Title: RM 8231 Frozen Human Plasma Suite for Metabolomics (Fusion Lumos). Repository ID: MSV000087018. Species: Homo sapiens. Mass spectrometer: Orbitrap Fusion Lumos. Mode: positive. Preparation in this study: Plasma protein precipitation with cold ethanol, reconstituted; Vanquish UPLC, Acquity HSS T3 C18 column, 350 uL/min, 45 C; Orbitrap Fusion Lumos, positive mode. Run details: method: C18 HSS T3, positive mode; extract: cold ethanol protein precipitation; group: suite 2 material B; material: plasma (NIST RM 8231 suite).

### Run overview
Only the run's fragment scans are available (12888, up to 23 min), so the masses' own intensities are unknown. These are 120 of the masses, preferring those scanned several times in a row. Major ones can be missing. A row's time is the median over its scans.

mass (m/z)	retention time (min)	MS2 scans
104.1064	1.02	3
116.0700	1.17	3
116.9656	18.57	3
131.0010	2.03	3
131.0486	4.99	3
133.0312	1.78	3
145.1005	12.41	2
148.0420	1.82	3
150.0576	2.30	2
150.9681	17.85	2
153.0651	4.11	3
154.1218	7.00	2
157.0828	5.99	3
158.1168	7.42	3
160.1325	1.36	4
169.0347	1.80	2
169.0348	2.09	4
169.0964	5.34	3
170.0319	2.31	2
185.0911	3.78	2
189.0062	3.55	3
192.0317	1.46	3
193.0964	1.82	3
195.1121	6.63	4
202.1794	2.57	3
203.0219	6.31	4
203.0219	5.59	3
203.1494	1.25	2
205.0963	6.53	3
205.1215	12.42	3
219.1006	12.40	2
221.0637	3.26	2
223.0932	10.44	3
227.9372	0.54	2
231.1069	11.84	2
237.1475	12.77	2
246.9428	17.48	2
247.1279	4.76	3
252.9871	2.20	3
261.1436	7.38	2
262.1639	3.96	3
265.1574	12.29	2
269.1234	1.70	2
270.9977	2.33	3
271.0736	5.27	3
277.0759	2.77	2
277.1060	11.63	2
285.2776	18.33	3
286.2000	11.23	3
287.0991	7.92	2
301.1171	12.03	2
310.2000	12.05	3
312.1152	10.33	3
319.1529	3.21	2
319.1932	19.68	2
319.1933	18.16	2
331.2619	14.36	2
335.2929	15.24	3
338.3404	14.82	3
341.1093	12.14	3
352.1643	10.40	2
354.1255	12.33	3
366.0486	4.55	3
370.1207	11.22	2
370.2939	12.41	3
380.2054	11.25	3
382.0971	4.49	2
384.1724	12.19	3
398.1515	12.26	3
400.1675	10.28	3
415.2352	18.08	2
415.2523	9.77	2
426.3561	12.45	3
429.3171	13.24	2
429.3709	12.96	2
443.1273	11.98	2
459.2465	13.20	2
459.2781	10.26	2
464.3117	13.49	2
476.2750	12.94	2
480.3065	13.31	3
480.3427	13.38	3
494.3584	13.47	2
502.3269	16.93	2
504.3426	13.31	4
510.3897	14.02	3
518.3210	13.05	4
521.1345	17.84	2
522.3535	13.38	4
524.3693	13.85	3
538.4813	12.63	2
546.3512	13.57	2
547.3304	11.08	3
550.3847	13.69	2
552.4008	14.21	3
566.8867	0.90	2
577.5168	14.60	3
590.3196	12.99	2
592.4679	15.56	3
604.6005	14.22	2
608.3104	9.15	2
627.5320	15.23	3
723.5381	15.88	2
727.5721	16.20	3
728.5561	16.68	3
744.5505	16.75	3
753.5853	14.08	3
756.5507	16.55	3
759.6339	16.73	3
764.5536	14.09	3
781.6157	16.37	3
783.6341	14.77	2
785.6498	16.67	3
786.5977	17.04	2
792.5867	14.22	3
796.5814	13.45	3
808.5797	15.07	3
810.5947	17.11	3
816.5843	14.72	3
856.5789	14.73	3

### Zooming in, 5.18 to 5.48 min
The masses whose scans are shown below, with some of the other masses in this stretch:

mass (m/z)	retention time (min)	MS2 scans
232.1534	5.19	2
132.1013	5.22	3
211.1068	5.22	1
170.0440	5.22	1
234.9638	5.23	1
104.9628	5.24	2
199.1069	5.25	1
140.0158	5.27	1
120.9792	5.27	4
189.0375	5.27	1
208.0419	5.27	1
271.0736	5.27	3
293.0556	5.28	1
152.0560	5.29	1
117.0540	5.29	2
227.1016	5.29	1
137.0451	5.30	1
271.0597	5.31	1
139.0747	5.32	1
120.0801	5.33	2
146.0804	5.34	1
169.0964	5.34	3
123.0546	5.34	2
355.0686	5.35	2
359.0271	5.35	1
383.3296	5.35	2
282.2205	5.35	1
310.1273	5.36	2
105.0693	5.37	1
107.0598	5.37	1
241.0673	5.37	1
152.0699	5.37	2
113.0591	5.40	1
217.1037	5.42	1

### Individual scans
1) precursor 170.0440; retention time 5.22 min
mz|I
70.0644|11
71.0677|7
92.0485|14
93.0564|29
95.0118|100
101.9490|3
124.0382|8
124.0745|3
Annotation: Likely N-(2-furoyl)glycine, O=C(O)CNC(=O)c1ccco1 (C7H7NO4, [M+H]+). Likely class: Carboxylic acids and derivatives.
Possible structures for C7H7NO4 [M+H]+ (probability): N-(2-furoyl)glycine, O=C(O)CNC(=O)c1ccco1 0.72 | not listed 0.28
Peaks: 124.0382 = C6H6NO2+ (CH2O2 lost) | 95.0118 = C5H3O2+ (C2H5NO2 lost) | 92.0485 = C6H6N+ (CH2O4 lost) | 70.0644 = C4H8N+ (C3O4 lost)

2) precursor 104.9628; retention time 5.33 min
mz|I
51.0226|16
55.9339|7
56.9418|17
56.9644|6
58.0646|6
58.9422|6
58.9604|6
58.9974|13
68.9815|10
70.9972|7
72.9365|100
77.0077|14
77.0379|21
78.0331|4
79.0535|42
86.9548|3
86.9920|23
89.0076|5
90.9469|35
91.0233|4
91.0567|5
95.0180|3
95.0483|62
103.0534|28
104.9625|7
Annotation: Losses from the precursor: CH4O to 72.9365. Formula: undetermined. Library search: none.

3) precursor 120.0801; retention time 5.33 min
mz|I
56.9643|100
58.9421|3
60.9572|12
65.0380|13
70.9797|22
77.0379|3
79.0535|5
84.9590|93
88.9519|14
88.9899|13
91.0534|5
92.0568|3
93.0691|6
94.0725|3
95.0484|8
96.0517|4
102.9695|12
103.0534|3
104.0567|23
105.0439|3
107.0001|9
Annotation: The ion is C8H10N+. This scan alone may not settle the call. Some main peaks are unassigned, so the spectrum may be mixed.

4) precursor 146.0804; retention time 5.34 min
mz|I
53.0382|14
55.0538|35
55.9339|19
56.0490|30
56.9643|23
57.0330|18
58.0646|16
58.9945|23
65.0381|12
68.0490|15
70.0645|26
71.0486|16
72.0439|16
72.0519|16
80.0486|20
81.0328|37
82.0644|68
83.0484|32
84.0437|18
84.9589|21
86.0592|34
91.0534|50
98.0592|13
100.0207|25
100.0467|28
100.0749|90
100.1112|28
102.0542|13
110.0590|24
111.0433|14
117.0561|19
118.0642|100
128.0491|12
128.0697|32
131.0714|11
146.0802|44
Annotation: Best ion formula, uncertain: C6H12NO3+.
Peaks: 146.0802 = C6H12NO3+ (precursor) | 128.0697 = C6H10NO2+ (H2O lost) | 111.0433 = C6H7O2+ (H2O + NH3 lost) | 110.0590 = C6H8NO+ (2 H2O lost) | 102.0542 = C4H8NO2+ (C2H4O lost) | 100.0749 = C5H10NO+ (CH2O2 lost) | 98.0592 = C5H8NO+ (CH4O2 lost) | 86.0592 = C4H8NO+ (C2H4O2 lost) | 84.0437 = C4H6NO+ (C2H6O2 lost) | 83.0484 = C5H7O+ (CH5NO2 lost) | 82.0644 = C5H8N+ (CH2O2 + H2O lost) | 81.0328 = C5H5O+ | 80.0486 = C5H6N+ | 72.0439 = C3H6NO+ (C3H6O2 lost) | 71.0486 = C4H7O+ (C2H5NO2 lost) | 70.0645 = C4H8N+ (C2H4O3 lost) | 68.0490 = C4H6N+ (C2H6O3 lost) | 65.0381 = C5H5+ | 58.0646 = C3H8N+ (C3H4O3 lost) | 57.0330 = C3H5O+ (C3H7NO2 lost) | 56.0490 = C3H6N+ (C3H6O3 lost) | 55.0538 = C4H7+ (C2H5NO3 lost) | 53.0382 = C4H5+ (C2H7NO3 lost)

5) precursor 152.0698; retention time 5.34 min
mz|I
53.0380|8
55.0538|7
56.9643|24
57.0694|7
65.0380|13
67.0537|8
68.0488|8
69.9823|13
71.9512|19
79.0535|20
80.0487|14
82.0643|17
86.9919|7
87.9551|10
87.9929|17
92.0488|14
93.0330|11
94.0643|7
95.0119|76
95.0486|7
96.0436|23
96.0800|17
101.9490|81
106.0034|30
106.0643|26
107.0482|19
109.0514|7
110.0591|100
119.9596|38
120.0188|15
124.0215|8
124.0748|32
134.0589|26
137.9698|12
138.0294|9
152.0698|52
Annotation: The ion is C8H10NO2+.
Peaks: 152.0698 = C8H10NO2+ (precursor) | 134.0589 = C8H8NO+ (H2O lost) | 124.0748 = C7H10NO+ (CO lost) | 120.0188 = C7H4O2+• | 110.0591 = C6H8NO+ (C2H2O lost) | 107.0482 = C7H7O+ (CH3NO lost) | 106.0643 = C7H8N+ (CH2O2 lost) | 96.0800 = C6H10N+ (C2O2 lost) | 96.0436 = C5H6NO+ (C3H4O lost) | 95.0486 = C6H7O+ (C2H3NO lost) | 95.0119 = C5H3O2+ (C3H7N lost) | 94.0643 = C6H8N+ (C2H2O2 lost) | 93.0330 = C6H5O+ (C2H5NO lost) | 92.0488 = C6H6N+ (C2H4O2 lost) | 82.0643 = C5H8N+ (C3H2O2 lost) | 80.0487 = C5H6N+ (C3H4O2 lost) | 79.0535 = C6H7+ (C2H3NO2 lost) | 68.0488 = C4H6N+ (C4H4O2 lost) | 67.0537 = C5H7+ (C3H3NO2 lost) | 65.0380 = C5H5+ (C3H5NO2 lost) | 55.0538 = C4H7+ (C4H3NO2 lost) | 53.0380 = C4H5+ (C4H5NO2 lost)

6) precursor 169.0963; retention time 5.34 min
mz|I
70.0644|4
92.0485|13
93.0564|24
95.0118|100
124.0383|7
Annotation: Tentatively N-(3-aminopropyl)furan-2-carboxamide, NCCCNC(=O)c1ccco1 (C8H12N2O2, [M+H]+). Likely class: Furans.
Possible structures for C8H12N2O2 [M+H]+ (probability): N-(3-aminopropyl)furan-2-carboxamide, NCCCNC(=O)c1ccco1 0.63 | not listed 0.37
Peaks: 124.0383 = C6H6NO2+ (C2H7N lost) | 95.0118 = C5H3O2+ (C3H10N2 lost) | 93.0564 = C6H7N+• | 92.0485 = C6H6N+ (C2H7NO2 lost) | 70.0644 = C4H8N+ (C4H5NO2 lost)

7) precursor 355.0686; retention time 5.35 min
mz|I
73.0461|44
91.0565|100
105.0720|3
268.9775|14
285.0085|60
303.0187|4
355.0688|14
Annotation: Reads as siloxane background ion.

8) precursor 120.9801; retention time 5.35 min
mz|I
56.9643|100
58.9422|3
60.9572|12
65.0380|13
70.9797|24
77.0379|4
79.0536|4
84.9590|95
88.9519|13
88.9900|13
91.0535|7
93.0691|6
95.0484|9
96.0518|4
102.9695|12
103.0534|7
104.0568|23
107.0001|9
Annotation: Probably not a sample metabolite as such: calcium adduct ion, CaCH5O4+.

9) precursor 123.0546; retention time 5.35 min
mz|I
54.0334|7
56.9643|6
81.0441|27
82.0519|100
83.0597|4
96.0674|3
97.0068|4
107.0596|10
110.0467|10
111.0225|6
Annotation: The ion is C6H7N2O+.
Peaks: 81.0441 = C4H5N2+ (C2H2O lost) | 54.0334 = C3H4N+ (C3H3NO lost)

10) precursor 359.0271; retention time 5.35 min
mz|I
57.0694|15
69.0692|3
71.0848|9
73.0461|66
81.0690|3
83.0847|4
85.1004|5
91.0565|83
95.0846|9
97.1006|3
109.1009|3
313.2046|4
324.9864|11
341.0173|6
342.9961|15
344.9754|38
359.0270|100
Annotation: Low-mass fragments fit 95.0846 C7H11+, 85.1004 C6H13+, 71.0848 C5H11+, 57.0694 C4H9+. Formula: undetermined. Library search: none.

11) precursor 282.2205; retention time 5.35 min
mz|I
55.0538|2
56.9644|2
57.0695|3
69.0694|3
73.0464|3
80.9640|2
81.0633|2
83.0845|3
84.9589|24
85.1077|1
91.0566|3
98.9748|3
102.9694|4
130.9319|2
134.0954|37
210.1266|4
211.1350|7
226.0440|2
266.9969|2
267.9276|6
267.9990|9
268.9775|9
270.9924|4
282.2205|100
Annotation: The ion is C20H28N+.

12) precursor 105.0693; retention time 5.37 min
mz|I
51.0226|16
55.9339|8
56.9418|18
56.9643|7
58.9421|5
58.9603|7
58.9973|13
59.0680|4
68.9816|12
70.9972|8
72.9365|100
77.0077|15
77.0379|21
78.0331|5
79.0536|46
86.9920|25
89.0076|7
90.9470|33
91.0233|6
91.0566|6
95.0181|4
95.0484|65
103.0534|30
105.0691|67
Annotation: Best ion formula, uncertain: C8H9+. Some main peaks are unassigned, so the spectrum may be mixed.

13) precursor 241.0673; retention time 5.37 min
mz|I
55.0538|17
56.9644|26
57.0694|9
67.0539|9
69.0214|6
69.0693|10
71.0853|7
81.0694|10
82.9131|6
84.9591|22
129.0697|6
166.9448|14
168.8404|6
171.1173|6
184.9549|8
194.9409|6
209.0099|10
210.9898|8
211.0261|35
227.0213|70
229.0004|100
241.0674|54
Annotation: Low-mass fragments fit 81.0694 C6H9+, 71.0853 C5H11+, 69.0693 C5H9+, 67.0539 C5H7+, 57.0694 C4H9+, 55.0538 C4H7+. Formula: undetermined. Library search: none.

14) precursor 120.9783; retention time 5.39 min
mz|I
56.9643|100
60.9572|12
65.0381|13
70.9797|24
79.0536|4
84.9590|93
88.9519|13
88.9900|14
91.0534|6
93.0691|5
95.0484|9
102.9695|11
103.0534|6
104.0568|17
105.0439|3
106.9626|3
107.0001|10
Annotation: Losses from the precursor: CH4O to 88.9519, C2H4O2 to 60.9572. Formula: undetermined. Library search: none.

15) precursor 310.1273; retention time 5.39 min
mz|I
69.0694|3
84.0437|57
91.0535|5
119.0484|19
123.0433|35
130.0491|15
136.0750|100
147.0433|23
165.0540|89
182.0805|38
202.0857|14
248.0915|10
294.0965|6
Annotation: Likely formula C15H19NO6 ([M+H]+, ion C15H20NO6+). Likely class: Carboxylic acids and derivatives.
Possible structures for C15H19NO6 [M+H]+ (probability): CC(CCC(=O)NC(Cc1ccc(O)cc1)C(=O)O)C(=O)O (in silico) 0.07 | O=C(O)CCCCC(=O)NC(Cc1ccc(O)cc1)C(=O)O (in silico) 0.07 | not listed 0.86
Peaks: 202.0857 = C12H12NO2+ | 182.0805 = C9H12NO3+ | 165.0540 = C9H9O3+ | 147.0433 = C9H7O2+ | 136.0750 = C8H10NO+ | 130.0491 = C5H8NO3+ | 123.0433 = C7H7O2+ | 119.0484 = C8H7O+ | 91.0535 = C7H7+ | 84.0437 = C4H6NO+

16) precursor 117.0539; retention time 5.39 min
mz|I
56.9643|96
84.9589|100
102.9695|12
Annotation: Best ion formula, uncertain: C5H9O3+. The call may need more than this one scan. Some main peaks are unassigned, so the spectrum may be mixed.

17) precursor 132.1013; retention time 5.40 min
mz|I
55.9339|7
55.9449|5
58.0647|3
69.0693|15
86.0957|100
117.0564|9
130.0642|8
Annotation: Tentatively Isoleucine, CCC(C)C(N)C(=O)O or a related isomer (C6H13NO2, [M+H]+). Likely class: Carboxylic acids and derivatives.
Peaks: 86.0957 = C5H12N+ (CH2O2 lost) | 69.0693 = C5H9+ (CH5NO2 lost)

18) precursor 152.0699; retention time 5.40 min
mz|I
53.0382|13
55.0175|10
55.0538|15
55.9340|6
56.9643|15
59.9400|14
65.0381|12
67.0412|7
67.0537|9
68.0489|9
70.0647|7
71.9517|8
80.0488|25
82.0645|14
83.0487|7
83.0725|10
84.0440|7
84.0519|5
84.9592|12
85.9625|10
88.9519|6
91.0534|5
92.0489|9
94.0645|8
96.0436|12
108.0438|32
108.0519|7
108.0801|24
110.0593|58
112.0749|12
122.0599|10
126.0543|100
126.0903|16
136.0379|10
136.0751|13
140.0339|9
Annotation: The ion is C8H10NO2+.
Peaks: 136.0379 = C7H6NO2+ (CH4 lost) | 126.0543 = C6H8NO2+ (C2H2 lost) | 122.0599 = C7H8NO+ (CH2O lost) | 110.0593 = C6H8NO+ (C2H2O lost) | 108.0801 = C7H10N+ (CO2 lost) | 108.0438 = C6H6NO+ (C2H4O lost) | 96.0436 = C5H6NO+ (C3H4O lost) | 94.0645 = C6H8N+ (C2H2O2 lost) | 92.0489 = C6H6N+ (C2H4O2 lost) | 91.0534 = C7H7+ (CH3NO2 lost) | 84.0440 = C4H6NO+ (C4H4O lost) | 83.0487 = C5H7O+ (C3H3NO lost) | 82.0645 = C5H8N+ (C3H2O2 lost) | 80.0488 = C5H6N+ (C3H4O2 lost) | 70.0647 = C4H8N+ (C4H2O2 lost) | 68.0489 = C4H6N+ (C4H4O2 lost) | 67.0537 = C5H7+ (C3H3NO2 lost) | 65.0381 = C5H5+ (C3H5NO2 lost) | 55.0538 = C4H7+ (C4H3NO2 lost) | 55.0175 = C3H3O+ (C5H7NO lost) | 53.0382 = C4H5+ (C4H5NO2 lost)

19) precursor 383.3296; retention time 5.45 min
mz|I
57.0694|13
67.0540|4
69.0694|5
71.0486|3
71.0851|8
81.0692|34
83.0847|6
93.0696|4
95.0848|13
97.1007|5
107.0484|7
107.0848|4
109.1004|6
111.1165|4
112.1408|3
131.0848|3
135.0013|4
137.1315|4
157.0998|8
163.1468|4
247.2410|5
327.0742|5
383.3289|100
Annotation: The ion is C27H43O+. Likely class: Steroids and steroid derivatives.
Peaks: 383.3289 = C27H43O+ (precursor) | 247.2410 = C18H31+ | 163.1468 = C12H19+ | 157.0998 = C12H13+ | 137.1315 = C10H17+ | 131.0848 = C10H11+ | 111.1165 = C8H15+ | 109.1004 = C8H13+ | 107.0848 = C8H11+ | 107.0484 = C7H7O+ | 97.1007 = C7H13+ | 95.0848 = C7H11+ | 93.0696 = C7H9+ | 83.0847 = C6H11+ | 81.0692 = C6H9+ | 71.0851 = C5H11+ | 71.0486 = C4H7O+ | 69.0694 = C5H9+ | 67.0540 = C5H7+ | 57.0694 = C4H9+

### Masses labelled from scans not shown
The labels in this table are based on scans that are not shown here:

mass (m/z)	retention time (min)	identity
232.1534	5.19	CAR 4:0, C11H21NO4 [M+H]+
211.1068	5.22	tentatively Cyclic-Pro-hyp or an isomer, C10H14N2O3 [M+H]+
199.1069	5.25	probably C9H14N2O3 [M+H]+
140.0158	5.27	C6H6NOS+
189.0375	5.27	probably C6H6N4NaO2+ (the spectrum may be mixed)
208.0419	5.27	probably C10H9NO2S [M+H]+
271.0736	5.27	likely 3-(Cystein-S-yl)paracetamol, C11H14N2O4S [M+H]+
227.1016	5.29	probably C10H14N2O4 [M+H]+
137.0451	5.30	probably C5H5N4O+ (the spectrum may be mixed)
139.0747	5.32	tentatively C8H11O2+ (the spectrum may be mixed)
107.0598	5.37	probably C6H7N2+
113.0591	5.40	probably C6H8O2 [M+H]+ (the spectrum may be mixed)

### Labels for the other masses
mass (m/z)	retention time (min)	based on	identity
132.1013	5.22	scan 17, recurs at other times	tentatively Isoleucine or an isomer, C6H13NO2 [M+H]+ (perhaps background, or a peak's tail)
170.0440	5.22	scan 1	likely N-(2-furoyl)glycine, C7H7NO4 [M+H]+
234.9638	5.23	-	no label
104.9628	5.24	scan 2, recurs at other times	no label (perhaps background, or a peak's tail)
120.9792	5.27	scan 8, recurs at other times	probably a calcium adduct ion (perhaps background, or a peak's tail)
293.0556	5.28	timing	probably [M+Na]+ of the molecule that gives 271.0736 (likely 3-(Cystein-S-yl)paracetamol)
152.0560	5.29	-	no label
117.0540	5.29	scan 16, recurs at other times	tentatively C5H9O3+ (the spectrum may be mixed) (perhaps background, or a peak's tail)
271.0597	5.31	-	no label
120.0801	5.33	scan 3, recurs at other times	probably C8H10N+ (the spectrum may be mixed) (perhaps background, or a peak's tail)
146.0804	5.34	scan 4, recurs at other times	tentatively C6H12NO3+ (perhaps background, or a peak's tail)
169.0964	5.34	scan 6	tentatively N-(3-aminopropyl)furan-2-carboxamide, C8H12N2O2 [M+H]+
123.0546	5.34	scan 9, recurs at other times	C6H7N2O+ (perhaps background, or a peak's tail)
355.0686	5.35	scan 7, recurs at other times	probably a siloxane background ion (perhaps background, or a peak's tail)
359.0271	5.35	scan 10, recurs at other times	no label (perhaps background, or a peak's tail)
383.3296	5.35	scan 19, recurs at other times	C27H43O+ (perhaps background, or a peak's tail)
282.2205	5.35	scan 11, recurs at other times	probably C20H28N+ (perhaps background, or a peak's tail)
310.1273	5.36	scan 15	probably C15H19NO6 [M+H]+
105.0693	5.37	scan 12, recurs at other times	tentatively C8H9+ (the spectrum may be mixed) (perhaps background, or a peak's tail)
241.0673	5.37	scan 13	no label
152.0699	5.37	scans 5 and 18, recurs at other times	C8H10NO2+ (perhaps background, or a peak's tail)
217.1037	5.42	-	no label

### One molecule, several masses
- At 5.27 min, 2 masses probably come from one molecule, likely 3-(Cystein-S-yl)paracetamol (C11H14N2O4S): 271.0736 [M+H]+ and 293.0556 [M+Na]+.